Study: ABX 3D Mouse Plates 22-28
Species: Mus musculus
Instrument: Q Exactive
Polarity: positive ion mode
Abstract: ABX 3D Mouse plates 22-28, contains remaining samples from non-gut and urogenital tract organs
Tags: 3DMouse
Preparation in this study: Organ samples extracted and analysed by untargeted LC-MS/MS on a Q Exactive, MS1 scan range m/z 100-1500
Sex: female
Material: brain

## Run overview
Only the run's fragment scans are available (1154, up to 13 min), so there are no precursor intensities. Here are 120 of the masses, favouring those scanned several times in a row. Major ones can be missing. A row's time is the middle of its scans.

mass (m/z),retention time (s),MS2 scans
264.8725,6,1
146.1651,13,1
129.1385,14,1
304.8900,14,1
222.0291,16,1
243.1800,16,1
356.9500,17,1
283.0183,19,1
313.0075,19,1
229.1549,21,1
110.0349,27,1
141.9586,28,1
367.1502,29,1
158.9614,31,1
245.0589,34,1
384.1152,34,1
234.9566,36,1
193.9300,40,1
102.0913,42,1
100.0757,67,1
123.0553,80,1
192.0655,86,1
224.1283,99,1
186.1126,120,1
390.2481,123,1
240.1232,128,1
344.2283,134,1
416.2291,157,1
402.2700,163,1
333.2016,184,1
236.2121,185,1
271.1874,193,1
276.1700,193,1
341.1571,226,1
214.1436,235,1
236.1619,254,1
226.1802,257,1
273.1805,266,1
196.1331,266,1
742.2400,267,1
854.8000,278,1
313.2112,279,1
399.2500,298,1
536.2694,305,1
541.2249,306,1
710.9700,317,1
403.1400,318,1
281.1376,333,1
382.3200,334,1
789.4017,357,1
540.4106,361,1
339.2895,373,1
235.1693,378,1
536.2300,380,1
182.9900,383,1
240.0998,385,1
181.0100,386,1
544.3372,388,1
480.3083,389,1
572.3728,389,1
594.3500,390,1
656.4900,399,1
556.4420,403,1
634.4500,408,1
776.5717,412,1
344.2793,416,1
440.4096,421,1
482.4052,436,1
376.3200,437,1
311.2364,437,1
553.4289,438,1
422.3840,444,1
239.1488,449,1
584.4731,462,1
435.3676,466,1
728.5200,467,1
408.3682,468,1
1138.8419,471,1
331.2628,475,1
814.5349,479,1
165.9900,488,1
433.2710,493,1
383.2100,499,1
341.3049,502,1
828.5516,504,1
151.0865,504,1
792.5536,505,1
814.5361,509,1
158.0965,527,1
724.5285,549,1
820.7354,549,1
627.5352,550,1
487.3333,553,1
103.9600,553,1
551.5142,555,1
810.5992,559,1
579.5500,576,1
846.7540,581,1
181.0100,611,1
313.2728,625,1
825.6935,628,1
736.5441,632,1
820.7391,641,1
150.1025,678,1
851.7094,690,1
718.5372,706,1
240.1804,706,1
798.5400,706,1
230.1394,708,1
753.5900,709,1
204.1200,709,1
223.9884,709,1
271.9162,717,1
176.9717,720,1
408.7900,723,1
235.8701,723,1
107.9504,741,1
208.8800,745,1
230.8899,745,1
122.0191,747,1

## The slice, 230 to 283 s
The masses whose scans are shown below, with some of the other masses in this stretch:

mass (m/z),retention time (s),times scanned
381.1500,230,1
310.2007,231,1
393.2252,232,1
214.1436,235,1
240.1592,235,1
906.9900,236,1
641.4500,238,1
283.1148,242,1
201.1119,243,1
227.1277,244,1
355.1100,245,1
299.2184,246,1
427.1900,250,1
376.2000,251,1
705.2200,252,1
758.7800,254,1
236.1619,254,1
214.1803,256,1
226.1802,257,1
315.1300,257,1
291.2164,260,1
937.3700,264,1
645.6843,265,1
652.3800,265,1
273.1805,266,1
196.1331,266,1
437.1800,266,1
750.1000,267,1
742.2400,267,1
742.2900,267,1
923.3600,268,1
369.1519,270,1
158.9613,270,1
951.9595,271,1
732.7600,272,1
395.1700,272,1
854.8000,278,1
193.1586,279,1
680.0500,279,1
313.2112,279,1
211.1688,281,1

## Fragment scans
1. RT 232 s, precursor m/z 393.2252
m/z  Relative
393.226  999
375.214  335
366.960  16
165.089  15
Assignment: Composition C20H34NaO6+; not identified further. (p = 0.90).
Possible structures for C20H34O6 [M+Na]+ (probability):
Kalmanol, CC1(O)CC2(O)CC(O)C3(O)C(CC(O)C3(C)C)C(C)(O)C3CCC1C32 (0.23)
grayanotoxin III, CC1(O)CC23CC(O)C4(O)C(CC(O)C4(C)C)C(C)(O)C2CCC1C3O (0.15)
none of these (0.62)
Peak assignments:
165.089 = C8H14NaO2+
375.214 = C20H32NaO5+ (H2O lost)
393.226 = C20H34NaO6+ precursor

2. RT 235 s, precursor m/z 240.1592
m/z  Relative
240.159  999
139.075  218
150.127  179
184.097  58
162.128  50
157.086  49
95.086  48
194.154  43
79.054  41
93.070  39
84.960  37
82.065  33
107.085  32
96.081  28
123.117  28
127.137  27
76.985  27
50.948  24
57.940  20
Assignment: Composition C13H22NO3+; not identified further. (p = 0.95).
Peak assignments:
79.054 = C6H7+ (C7H15NO3 lost)
82.065 = C5H8N+ (C8H14O3 lost)
93.070 = C7H9+ (C6H13NO3 lost)
95.086 = C7H11+ (C6H11NO3 lost)
96.081 = C6H10N+ (C7H12O3 lost)
107.085 = C8H11+ (C5H11NO3 lost)
123.117 = C9H15+ (C4H7NO3 lost)
139.075 = C8H11O2+ (C5H11NO lost)
150.127 = C10H16N+ (C3H6O3 lost)
157.086 = C8H13O3+ (C5H9N lost)
162.128 = C11H16N+ (C2H6O3 lost)
184.097 = C9H14NO3+ (C4H8 lost)
194.154 = C12H20NO+ (CH2O2 lost)
240.159 = C13H22NO3+ precursor

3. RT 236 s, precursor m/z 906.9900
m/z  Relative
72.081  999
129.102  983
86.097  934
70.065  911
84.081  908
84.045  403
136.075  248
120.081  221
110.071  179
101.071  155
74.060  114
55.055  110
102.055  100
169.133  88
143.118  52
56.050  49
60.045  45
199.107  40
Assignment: By mass alone: 169.133 C9H17N2O+, 143.118 C7H15N2O+, 136.075 C8H10NO+, 129.102 C6H13N2O+, 120.081 C8H10N+, 110.071 C5H8N3+, 102.055 C4H8NO2+, 101.071 C4H9N2O+, 86.097 C5H12N+, 84.081 C5H10N+, 84.045 C4H6NO+, 74.060 C3H8NO+, 72.081 C4H10N+, 70.065 C4H8N+, 55.055 C4H7+. Commonly read as 136.075 (tyrosine immonium), 120.081 (phenylalanine immonium), 110.071 (histidine immonium), though other structures fit.

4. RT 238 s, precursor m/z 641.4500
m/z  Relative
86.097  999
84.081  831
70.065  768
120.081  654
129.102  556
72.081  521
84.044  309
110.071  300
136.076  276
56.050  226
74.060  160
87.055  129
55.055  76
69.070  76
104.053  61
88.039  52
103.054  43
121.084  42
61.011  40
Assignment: By mass alone: 136.076 C8H10NO+, 129.102 C6H13N2O+, 120.081 C8H10N+, 110.071 C5H8N3+, 88.039 C3H6NO2+, 87.055 C3H7N2O+, 86.097 C5H12N+, 84.081 C5H10N+, 84.044 C4H6NO+, 74.060 C3H8NO+, 72.081 C4H10N+, 70.065 C4H8N+, 69.070 C5H9+, 56.050 C3H6N+, 55.055 C4H7+. Commonly read as 136.076 (tyrosine immonium), 120.081 (phenylalanine immonium), 110.071 (histidine immonium), though other structures fit.

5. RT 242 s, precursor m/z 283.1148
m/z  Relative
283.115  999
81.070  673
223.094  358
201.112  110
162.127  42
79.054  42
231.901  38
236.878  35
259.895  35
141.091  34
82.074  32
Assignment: Ion C12H20NaO6+, likely [M+Na]+ of C12H20O6; structure open. (p = 0.98).
Possible structures for C12H20O6 [M+Na]+ (probability):
2,2-bis(acetyloxymethyl)butyl acetate, CCC(COC(C)=O)(COC(C)=O)COC(C)=O (0.12)
4,6-diacetyloxyhexyl acetate, CC(=O)OCCCC(CCOC(C)=O)OC(C)=O (0.11)
4,5-diacetyloxyhexyl acetate, CC(=O)OCCCC(OC(C)=O)C(C)OC(C)=O (0.03)
none of these (0.74)
Peak assignments:
79.054 = C6H7+
81.070 = C6H9+
141.091 = C8H13O2+ (C4H7NaO4 lost)
201.112 = C10H17O4+ (C2H3NaO2 lost)
223.094 = C10H16NaO4+ (C2H4O2 lost)
283.115 = C12H20NaO6+ precursor

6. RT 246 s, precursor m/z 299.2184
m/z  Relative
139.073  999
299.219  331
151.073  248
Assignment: Ion C13H27N6O2+, likely [M+H]+ of C13H26N6O2; structure open. (p = 0.98).
Possible structures for C13H26N6O2 [M+H]+ (probability):
2-N,4-N-bis(butoxymethyl)-1,3,5-triazine-2,4,6-triamine, CCCCOCNc1nc(N)nc(NCOCCCC)n1 (0.42)
2-N,2-N-bis(butoxymethyl)-1,3,5-triazine-2,4,6-triamine, CCCCOCN(COCCCC)c1nc(N)nc(N)n1 (0.22)
none of these (0.36)

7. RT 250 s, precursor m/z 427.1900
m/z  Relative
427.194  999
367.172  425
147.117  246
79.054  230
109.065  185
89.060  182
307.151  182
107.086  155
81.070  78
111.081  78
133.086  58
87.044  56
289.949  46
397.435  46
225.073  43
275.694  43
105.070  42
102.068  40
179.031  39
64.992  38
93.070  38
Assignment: By mass alone: 147.117 C11H15+, 133.086 C6H13O3+, 111.081 C7H11O+, 109.065 C7H9O+, 107.086 C8H11+, 105.070 C8H9+, 93.070 C7H9+, 89.060 C4H9O2+, 87.044 C4H7O2+, 81.070 C6H9+, 79.054 C6H7+. Commonly read as 89.060 (polyethylene glycol unit), though other structures fit.

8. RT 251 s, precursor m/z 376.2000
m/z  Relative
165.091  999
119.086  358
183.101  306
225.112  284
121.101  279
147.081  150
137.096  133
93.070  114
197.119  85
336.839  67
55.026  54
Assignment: By mass alone: 137.096 C9H13O+, 121.101 C9H13+, 119.086 C9H11+, 93.070 C7H9+.

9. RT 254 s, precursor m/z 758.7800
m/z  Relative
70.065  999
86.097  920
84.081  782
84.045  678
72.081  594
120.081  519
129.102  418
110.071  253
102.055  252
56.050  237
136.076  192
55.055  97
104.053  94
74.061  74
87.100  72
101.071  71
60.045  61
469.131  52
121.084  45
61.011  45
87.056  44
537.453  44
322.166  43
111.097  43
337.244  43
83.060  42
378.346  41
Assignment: By mass alone: 136.076 C8H10NO+, 129.102 C6H13N2O+, 120.081 C8H10N+, 110.071 C5H8N3+, 102.055 C4H8NO2+, 101.071 C4H9N2O+, 86.097 C5H12N+, 84.081 C5H10N+, 84.045 C4H6NO+, 74.061 C3H8NO+, 72.081 C4H10N+, 70.065 C4H8N+, 60.045 C2H6NO+, 56.050 C3H6N+, 55.055 C4H7+. Commonly read as 136.076 (tyrosine immonium), 120.081 (phenylalanine immonium), 110.071 (histidine immonium), though other structures fit.

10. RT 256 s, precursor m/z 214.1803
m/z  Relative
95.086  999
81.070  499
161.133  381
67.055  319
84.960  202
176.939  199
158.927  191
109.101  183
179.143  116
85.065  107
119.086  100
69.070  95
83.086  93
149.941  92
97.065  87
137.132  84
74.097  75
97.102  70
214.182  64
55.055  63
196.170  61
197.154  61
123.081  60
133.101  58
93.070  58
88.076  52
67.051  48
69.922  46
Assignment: Composition C12H24NO2+; not identified further. (p = 1.00).
Peak assignments:
55.055 = C4H7+ (C8H17NO2 lost)
67.055 = C5H7+ (C7H17NO2 lost)
69.070 = C5H9+ (C7H15NO2 lost)
81.070 = C6H9+ (C6H15NO2 lost)
83.086 = C6H11+ (C6H13NO2 lost)
85.065 = C5H9O+ (C7H15NO lost)
93.070 = C7H9+
95.086 = C7H11+ (C5H13NO2 lost)
97.065 = C6H9O+ (C6H15NO lost)
97.102 = C7H13+ (C5H11NO2 lost)
109.101 = C8H13+ (C4H11NO2 lost)
119.086 = C9H11+
133.101 = C10H13+
137.132 = C10H17+ (C2H7NO2 lost)
161.133 = C12H17+ (2 H2O + NH3 lost)
179.143 = C12H19O+ (H2O + NH3 lost)
196.170 = C12H22NO+ (H2O lost)
197.154 = C12H21O2+ (NH3 lost)
214.182 = C12H24NO2+ precursor

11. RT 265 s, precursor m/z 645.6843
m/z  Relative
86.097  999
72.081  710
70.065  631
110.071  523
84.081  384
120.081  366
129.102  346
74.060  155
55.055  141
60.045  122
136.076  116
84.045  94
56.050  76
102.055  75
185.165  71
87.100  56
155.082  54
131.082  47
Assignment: By mass alone: 155.082 C7H11N2O2+, 136.076 C8H10NO+, 129.102 C6H13N2O+, 120.081 C8H10N+, 110.071 C5H8N3+, 102.055 C4H8NO2+, 86.097 C5H12N+, 84.081 C5H10N+, 84.045 C4H6NO+, 74.060 C3H8NO+, 72.081 C4H10N+, 70.065 C4H8N+, 60.045 C2H6NO+, 56.050 C3H6N+, 55.055 C4H7+. Commonly read as 120.081 (phenylalanine immonium), 110.071 (histidine immonium), 86.097 (leucine or isoleucine immonium), though other structures fit.

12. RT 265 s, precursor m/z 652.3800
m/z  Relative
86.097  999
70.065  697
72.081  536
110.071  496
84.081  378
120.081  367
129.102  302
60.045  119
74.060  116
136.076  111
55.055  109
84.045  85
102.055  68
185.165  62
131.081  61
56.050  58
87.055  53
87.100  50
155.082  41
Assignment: Tentative formulas, best first: C33H54N3O10+ 0.23. By mass alone: 136.076 C8H10NO+, 131.081 C5H11N2O2+, 129.102 C6H13N2O+, 120.081 C8H10N+, 110.071 C5H8N3+, 102.055 C4H8NO2+, 87.055 C3H7N2O+, 86.097 C5H12N+, 84.081 C5H10N+, 84.045 C4H6NO+, 74.060 C3H8NO+, 72.081 C4H10N+, 70.065 C4H8N+, 60.045 C2H6NO+, 56.050 C3H6N+, 55.055 C4H7+. Commonly read as 120.081 (phenylalanine immonium), 110.071 (histidine immonium), 86.097 (leucine or isoleucine immonium), though other structures fit.

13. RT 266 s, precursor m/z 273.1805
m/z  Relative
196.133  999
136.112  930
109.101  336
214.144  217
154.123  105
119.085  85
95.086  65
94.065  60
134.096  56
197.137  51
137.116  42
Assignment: Ion C13H25N2O4+, likely [M+NH4]+ of C13H21NO4; structure open. (p = 0.97).
Peak assignments:
94.065 = C6H8N+ (C7H17NO4 lost)
95.086 = C7H11+ (C6H14N2O4 lost)
109.101 = C8H13+ (C5H12N2O4 lost)
119.085 = C9H11+
134.096 = C9H12N+
136.112 = C9H14N+ (C4H11NO4 lost)
154.123 = C9H16NO+ (C4H9NO3 lost)
196.133 = C11H18NO2+ (C2H7NO2 lost)
214.144 = C11H20NO3+ (C2H5NO lost)

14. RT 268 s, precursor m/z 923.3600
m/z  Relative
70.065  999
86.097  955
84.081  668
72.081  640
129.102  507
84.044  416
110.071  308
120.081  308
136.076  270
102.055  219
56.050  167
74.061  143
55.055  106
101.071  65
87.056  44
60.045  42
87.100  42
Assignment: By mass alone: 136.076 C8H10NO+, 129.102 C6H13N2O+, 120.081 C8H10N+, 110.071 C5H8N3+, 102.055 C4H8NO2+, 101.071 C4H9N2O+, 86.097 C5H12N+, 84.081 C5H10N+, 84.044 C4H6NO+, 74.061 C3H8NO+, 72.081 C4H10N+, 70.065 C4H8N+. Commonly read as 136.076 (tyrosine immonium), 120.081 (phenylalanine immonium), 110.071 (histidine immonium), though other structures fit.

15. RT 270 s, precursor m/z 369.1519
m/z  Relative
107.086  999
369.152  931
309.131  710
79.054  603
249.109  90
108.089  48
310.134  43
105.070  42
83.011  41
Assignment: Ion C16H26NaO8+, likely [M+Na]+ of C16H26O8; structure open. (p = 0.97). Likely class: Carboxylic acids and derivatives.
Possible structures for C16H26O8 [M+Na]+ (probability):
3,6,8-triacetyloxyoctyl acetate, CC(=O)OCCC(CCC(CCOC(C)=O)OC(C)=O)OC(C)=O (0.36)
[6-acetyloxy-2,5-bis(acetyloxymethyl)hexyl] acetate, CC(=O)OCC(CCC(COC(C)=O)COC(C)=O)COC(C)=O (0.07)
(3,5,6-triacetyloxy-2-methylheptyl) acetate, CC(=O)OCC(C)C(CC(OC(C)=O)C(C)OC(C)=O)OC(C)=O (0.06)
none of these (0.51)
Peak assignments:
79.054 = C6H7+
83.011 = C2H4NaO2+
105.070 = C8H9+
107.086 = C8H11+
249.109 = C12H18NaO4+ (C4H8O4 lost)
309.131 = C14H22NaO6+ (C2H4O2 lost)
369.152 = C16H26NaO8+ precursor

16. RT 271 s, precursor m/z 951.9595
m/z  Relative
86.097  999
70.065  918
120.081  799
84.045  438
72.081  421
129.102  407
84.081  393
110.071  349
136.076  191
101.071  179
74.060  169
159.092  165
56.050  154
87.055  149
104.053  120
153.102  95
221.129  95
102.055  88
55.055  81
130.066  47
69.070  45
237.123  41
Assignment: By mass alone: 159.092 C10H11N2+, 153.102 C8H13N2O+, 136.076 C8H10NO+, 129.102 C6H13N2O+, 120.081 C8H10N+, 110.071 C5H8N3+, 102.055 C4H8NO2+, 101.071 C4H9N2O+, 87.055 C3H7N2O+, 86.097 C5H12N+, 84.081 C5H10N+, 84.045 C4H6NO+, 74.060 C3H8NO+, 72.081 C4H10N+, 70.065 C4H8N+, 56.050 C3H6N+, 55.055 C4H7+. Commonly read as 159.092 (tryptophan immonium), 136.076 (tyrosine immonium), 120.081 (phenylalanine immonium), though other structures fit.

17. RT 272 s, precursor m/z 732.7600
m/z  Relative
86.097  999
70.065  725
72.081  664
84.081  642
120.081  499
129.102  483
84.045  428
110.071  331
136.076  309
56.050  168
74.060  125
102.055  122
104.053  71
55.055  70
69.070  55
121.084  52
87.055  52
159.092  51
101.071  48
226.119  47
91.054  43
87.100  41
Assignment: Tentative formulas, best first: C49H98NO2+ 0.86. If C49H98NO2+: assigned product ions: 91.054 C7H7+, 69.070 C5H9+, 55.055 C4H7+.

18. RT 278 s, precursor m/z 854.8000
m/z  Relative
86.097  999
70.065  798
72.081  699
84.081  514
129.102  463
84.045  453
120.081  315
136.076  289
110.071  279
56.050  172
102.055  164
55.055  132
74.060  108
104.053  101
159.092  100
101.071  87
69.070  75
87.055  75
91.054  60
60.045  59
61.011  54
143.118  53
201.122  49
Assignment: By mass alone: 159.092 C10H11N2+, 136.076 C8H10NO+, 129.102 C6H13N2O+, 120.081 C8H10N+, 110.071 C5H8N3+, 102.055 C4H8NO2+, 101.071 C4H9N2O+, 91.054 C7H7+, 87.055 C3H7N2O+, 86.097 C5H12N+, 84.081 C5H10N+, 84.045 C4H6NO+, 74.060 C3H8NO+, 72.081 C4H10N+, 70.065 C4H8N+, 69.070 C5H9+, 60.045 C2H6NO+, 56.050 C3H6N+, 55.055 C4H7+. Commonly read as 136.076 (tyrosine immonium), 120.081 (phenylalanine immonium), 110.071 (histidine immonium), though other structures fit.

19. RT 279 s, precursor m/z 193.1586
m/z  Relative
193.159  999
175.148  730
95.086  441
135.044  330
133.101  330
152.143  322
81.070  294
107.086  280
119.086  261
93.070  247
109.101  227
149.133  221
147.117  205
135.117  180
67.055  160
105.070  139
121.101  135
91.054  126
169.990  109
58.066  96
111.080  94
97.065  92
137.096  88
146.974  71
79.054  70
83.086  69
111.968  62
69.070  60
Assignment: Composition C13H21O+; not identified further. Possibly formed in the source. (p = 1.00).
Peak assignments:
67.055 = C5H7+ (C8H14O lost)
69.070 = C5H9+ (C8H12O lost)
79.054 = C6H7+ (C7H14O lost)
81.070 = C6H9+ (C7H12O lost)
83.086 = C6H11+ (C7H10O lost)
91.054 = C7H7+ (C6H14O lost)
93.070 = C7H9+ (C6H12O lost)
95.086 = C7H11+ (C6H10O lost)
97.065 = C6H9O+ (C7H12 lost)
105.070 = C8H9+ (C5H12O lost)
107.086 = C8H11+ (C5H10O lost)
109.101 = C8H13+ (C5H8O lost)
111.080 = C7H11O+ (C6H10 lost)
119.086 = C9H11+ (C4H10O lost)
121.101 = C9H13+ (C4H8O lost)
133.101 = C10H13+ (C3H8O lost)
135.117 = C10H15+ (C3H6O lost)
137.096 = C9H13O+ (C4H8 lost)
147.117 = C11H15+ (C2H6O lost)
149.133 = C11H17+ (C2H4O lost)
175.148 = C13H19+ (H2O lost)
193.159 = C13H21O+ precursor

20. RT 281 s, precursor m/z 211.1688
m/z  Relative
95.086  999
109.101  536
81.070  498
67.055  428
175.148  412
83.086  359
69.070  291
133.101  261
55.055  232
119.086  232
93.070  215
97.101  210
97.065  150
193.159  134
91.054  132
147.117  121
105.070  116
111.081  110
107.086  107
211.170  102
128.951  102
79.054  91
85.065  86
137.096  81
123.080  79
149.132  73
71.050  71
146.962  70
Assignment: Likely the lipid FA 13:1;O (C13H24O3, [M+H-H2O]+). (p = 0.74).
Peak assignments:
55.055 = C4H7+ (C9H16O2 lost)
67.055 = C5H7+ (C8H16O2 lost)
69.070 = C5H9+ (C8H14O2 lost)
71.050 = C4H7O+ (C9H16O lost)
79.054 = C6H7+ (C7H16O2 lost)
81.070 = C6H9+ (C7H14O2 lost)
83.086 = C6H11+ (C7H12O2 lost)
85.065 = C5H9O+ (C8H14O lost)
91.054 = C7H7+
93.070 = C7H9+ (C6H14O2 lost)
95.086 = C7H11+ (C6H12O2 lost)
97.065 = C6H9O+ (C7H14O lost)
97.101 = C7H13+ (C6H10O2 lost)
105.070 = C8H9+
107.086 = C8H11+ (C5H12O2 lost)
109.101 = C8H13+ (C5H10O2 lost)
111.081 = C7H11O+ (C6H12O lost)
123.080 = C8H11O+ (C5H12O lost)
133.101 = C10H13+
137.096 = C9H13O+ (C4H10O lost)
147.117 = C11H15+
149.132 = C11H17+ (C2H6O2 lost)
175.148 = C13H19+ (2 H2O lost)
193.159 = C13H21O+ (H2O lost)
211.170 = C13H23O2+ precursor

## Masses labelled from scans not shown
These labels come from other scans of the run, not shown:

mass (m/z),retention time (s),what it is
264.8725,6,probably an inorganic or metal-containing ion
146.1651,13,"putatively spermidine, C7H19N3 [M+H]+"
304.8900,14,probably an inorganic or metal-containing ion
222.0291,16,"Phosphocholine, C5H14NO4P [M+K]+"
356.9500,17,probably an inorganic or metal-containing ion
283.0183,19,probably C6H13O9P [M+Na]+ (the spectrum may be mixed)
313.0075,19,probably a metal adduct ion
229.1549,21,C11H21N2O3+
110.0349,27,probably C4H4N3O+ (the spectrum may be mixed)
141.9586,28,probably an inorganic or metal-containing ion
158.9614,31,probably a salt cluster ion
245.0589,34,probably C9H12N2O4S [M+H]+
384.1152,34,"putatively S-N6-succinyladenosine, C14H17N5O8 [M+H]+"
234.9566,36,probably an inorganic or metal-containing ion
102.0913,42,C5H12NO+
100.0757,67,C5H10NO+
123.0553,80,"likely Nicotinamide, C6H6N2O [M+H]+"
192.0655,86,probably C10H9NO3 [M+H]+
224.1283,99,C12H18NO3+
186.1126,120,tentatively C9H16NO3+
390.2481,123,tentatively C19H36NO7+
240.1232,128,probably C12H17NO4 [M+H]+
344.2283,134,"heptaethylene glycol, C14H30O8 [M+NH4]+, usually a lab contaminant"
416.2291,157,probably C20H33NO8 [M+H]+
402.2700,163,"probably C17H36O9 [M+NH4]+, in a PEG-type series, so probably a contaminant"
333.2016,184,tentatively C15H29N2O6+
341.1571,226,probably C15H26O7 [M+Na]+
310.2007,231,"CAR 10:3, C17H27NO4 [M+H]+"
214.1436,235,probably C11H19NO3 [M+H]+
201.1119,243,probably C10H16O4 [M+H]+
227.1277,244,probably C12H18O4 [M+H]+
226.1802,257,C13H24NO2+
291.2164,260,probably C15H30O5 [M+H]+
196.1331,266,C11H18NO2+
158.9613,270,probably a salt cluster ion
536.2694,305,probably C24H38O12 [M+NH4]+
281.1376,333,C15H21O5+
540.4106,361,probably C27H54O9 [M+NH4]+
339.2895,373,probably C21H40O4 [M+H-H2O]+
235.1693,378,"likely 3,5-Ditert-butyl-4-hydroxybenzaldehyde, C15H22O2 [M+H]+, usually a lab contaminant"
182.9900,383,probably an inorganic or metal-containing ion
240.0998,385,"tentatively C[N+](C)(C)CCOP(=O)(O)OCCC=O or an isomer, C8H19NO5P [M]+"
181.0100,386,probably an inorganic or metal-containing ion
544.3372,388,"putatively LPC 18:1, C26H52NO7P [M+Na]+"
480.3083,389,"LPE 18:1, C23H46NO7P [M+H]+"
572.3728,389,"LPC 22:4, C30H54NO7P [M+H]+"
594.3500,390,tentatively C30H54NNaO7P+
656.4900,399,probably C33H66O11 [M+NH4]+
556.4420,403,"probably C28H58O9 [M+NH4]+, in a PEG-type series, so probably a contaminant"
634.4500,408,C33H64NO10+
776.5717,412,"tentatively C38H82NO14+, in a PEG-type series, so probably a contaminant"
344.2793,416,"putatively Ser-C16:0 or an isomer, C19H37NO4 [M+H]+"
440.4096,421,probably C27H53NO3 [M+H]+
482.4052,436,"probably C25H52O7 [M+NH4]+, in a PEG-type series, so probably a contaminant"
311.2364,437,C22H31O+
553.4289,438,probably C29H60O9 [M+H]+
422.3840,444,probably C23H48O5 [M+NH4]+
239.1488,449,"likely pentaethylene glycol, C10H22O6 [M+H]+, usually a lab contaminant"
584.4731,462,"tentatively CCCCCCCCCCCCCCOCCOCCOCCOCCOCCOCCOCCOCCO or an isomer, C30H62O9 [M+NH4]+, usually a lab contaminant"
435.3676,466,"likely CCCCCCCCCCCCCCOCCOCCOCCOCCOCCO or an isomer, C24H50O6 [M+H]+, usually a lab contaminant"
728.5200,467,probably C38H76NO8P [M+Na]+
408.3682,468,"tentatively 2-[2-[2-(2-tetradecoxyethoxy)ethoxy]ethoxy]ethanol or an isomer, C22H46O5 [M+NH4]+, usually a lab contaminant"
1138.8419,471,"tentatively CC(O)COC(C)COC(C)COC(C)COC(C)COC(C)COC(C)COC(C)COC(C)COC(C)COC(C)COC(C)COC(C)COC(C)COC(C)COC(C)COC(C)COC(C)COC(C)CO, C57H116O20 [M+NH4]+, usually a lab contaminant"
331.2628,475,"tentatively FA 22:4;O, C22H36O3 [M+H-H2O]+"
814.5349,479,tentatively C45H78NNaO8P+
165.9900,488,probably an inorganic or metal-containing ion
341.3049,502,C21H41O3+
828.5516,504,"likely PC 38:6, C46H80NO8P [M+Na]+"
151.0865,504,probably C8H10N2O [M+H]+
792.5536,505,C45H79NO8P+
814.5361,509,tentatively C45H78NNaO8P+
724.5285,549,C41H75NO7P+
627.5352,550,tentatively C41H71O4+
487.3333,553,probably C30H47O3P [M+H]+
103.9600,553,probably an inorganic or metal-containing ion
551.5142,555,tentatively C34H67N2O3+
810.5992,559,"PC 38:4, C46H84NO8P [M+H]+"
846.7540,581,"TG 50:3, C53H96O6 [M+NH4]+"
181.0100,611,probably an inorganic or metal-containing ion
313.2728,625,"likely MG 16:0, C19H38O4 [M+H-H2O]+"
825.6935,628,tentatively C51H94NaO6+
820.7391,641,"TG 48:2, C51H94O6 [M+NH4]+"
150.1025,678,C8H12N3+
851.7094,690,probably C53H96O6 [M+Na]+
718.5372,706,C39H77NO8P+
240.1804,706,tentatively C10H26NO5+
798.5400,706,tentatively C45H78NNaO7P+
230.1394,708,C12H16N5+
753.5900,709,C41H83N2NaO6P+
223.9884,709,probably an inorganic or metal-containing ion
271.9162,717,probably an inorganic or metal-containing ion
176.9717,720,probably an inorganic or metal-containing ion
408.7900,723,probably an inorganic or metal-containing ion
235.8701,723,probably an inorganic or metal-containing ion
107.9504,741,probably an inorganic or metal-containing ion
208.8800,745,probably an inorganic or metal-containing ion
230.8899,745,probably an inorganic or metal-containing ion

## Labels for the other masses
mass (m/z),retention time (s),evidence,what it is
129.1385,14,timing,probably [M+H-NH3]+ of the molecule that gives 146.1651 (putatively spermidine)
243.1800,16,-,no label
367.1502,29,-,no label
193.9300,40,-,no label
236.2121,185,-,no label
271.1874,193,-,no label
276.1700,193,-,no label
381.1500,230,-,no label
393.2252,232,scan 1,C20H34NaO6+
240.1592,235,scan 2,C13H22NO3+
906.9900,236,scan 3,no label
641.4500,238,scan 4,no label
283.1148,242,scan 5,probably C12H20O6 [M+Na]+
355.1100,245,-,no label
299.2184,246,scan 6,probably C13H26N6O2 [M+H]+
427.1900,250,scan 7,no label
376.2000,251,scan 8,no label
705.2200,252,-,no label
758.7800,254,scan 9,no label
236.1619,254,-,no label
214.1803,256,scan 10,C12H24NO2+
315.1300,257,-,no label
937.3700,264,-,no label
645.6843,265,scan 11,no label
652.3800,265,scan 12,no label
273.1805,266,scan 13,probably C13H21NO4 [M+NH4]+
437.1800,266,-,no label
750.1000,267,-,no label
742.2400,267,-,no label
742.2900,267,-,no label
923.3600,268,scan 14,no label
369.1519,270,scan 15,probably C16H26O8 [M+Na]+
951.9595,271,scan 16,no label
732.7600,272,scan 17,no label
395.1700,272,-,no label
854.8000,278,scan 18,no label
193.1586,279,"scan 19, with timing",probably [M+H-2H2O]+ of the molecule that gives 211.1688 (likely FA 13:1;O)
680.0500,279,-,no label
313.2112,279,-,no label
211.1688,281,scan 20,"likely FA 13:1;O, C13H24O3 [M+H-H2O]+"
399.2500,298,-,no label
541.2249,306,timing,probably [M+Na]+ of the molecule that gives 536.2694 (C24H38O12)
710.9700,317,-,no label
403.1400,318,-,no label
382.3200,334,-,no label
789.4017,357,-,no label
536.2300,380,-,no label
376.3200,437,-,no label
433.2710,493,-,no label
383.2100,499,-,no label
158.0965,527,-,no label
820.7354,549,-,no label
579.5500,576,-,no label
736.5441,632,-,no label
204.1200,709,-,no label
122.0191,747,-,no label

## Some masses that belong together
- At 13 s, 2 masses probably come from one molecule, putatively spermidine (C7H19N3): 146.1651 [M+H]+ and 129.1385 [M+H-NH3]+.
- At 281 s, 2 masses probably come from one molecule, likely FA 13:1;O (C13H24O3): 211.1688 [M+H-H2O]+ and 193.1586 [M+H-2H2O]+.
- At 305 s, 2 masses probably come from one molecule, C24H38O12: 536.2694 [M+NH4]+ and 541.2249 [M+Na]+.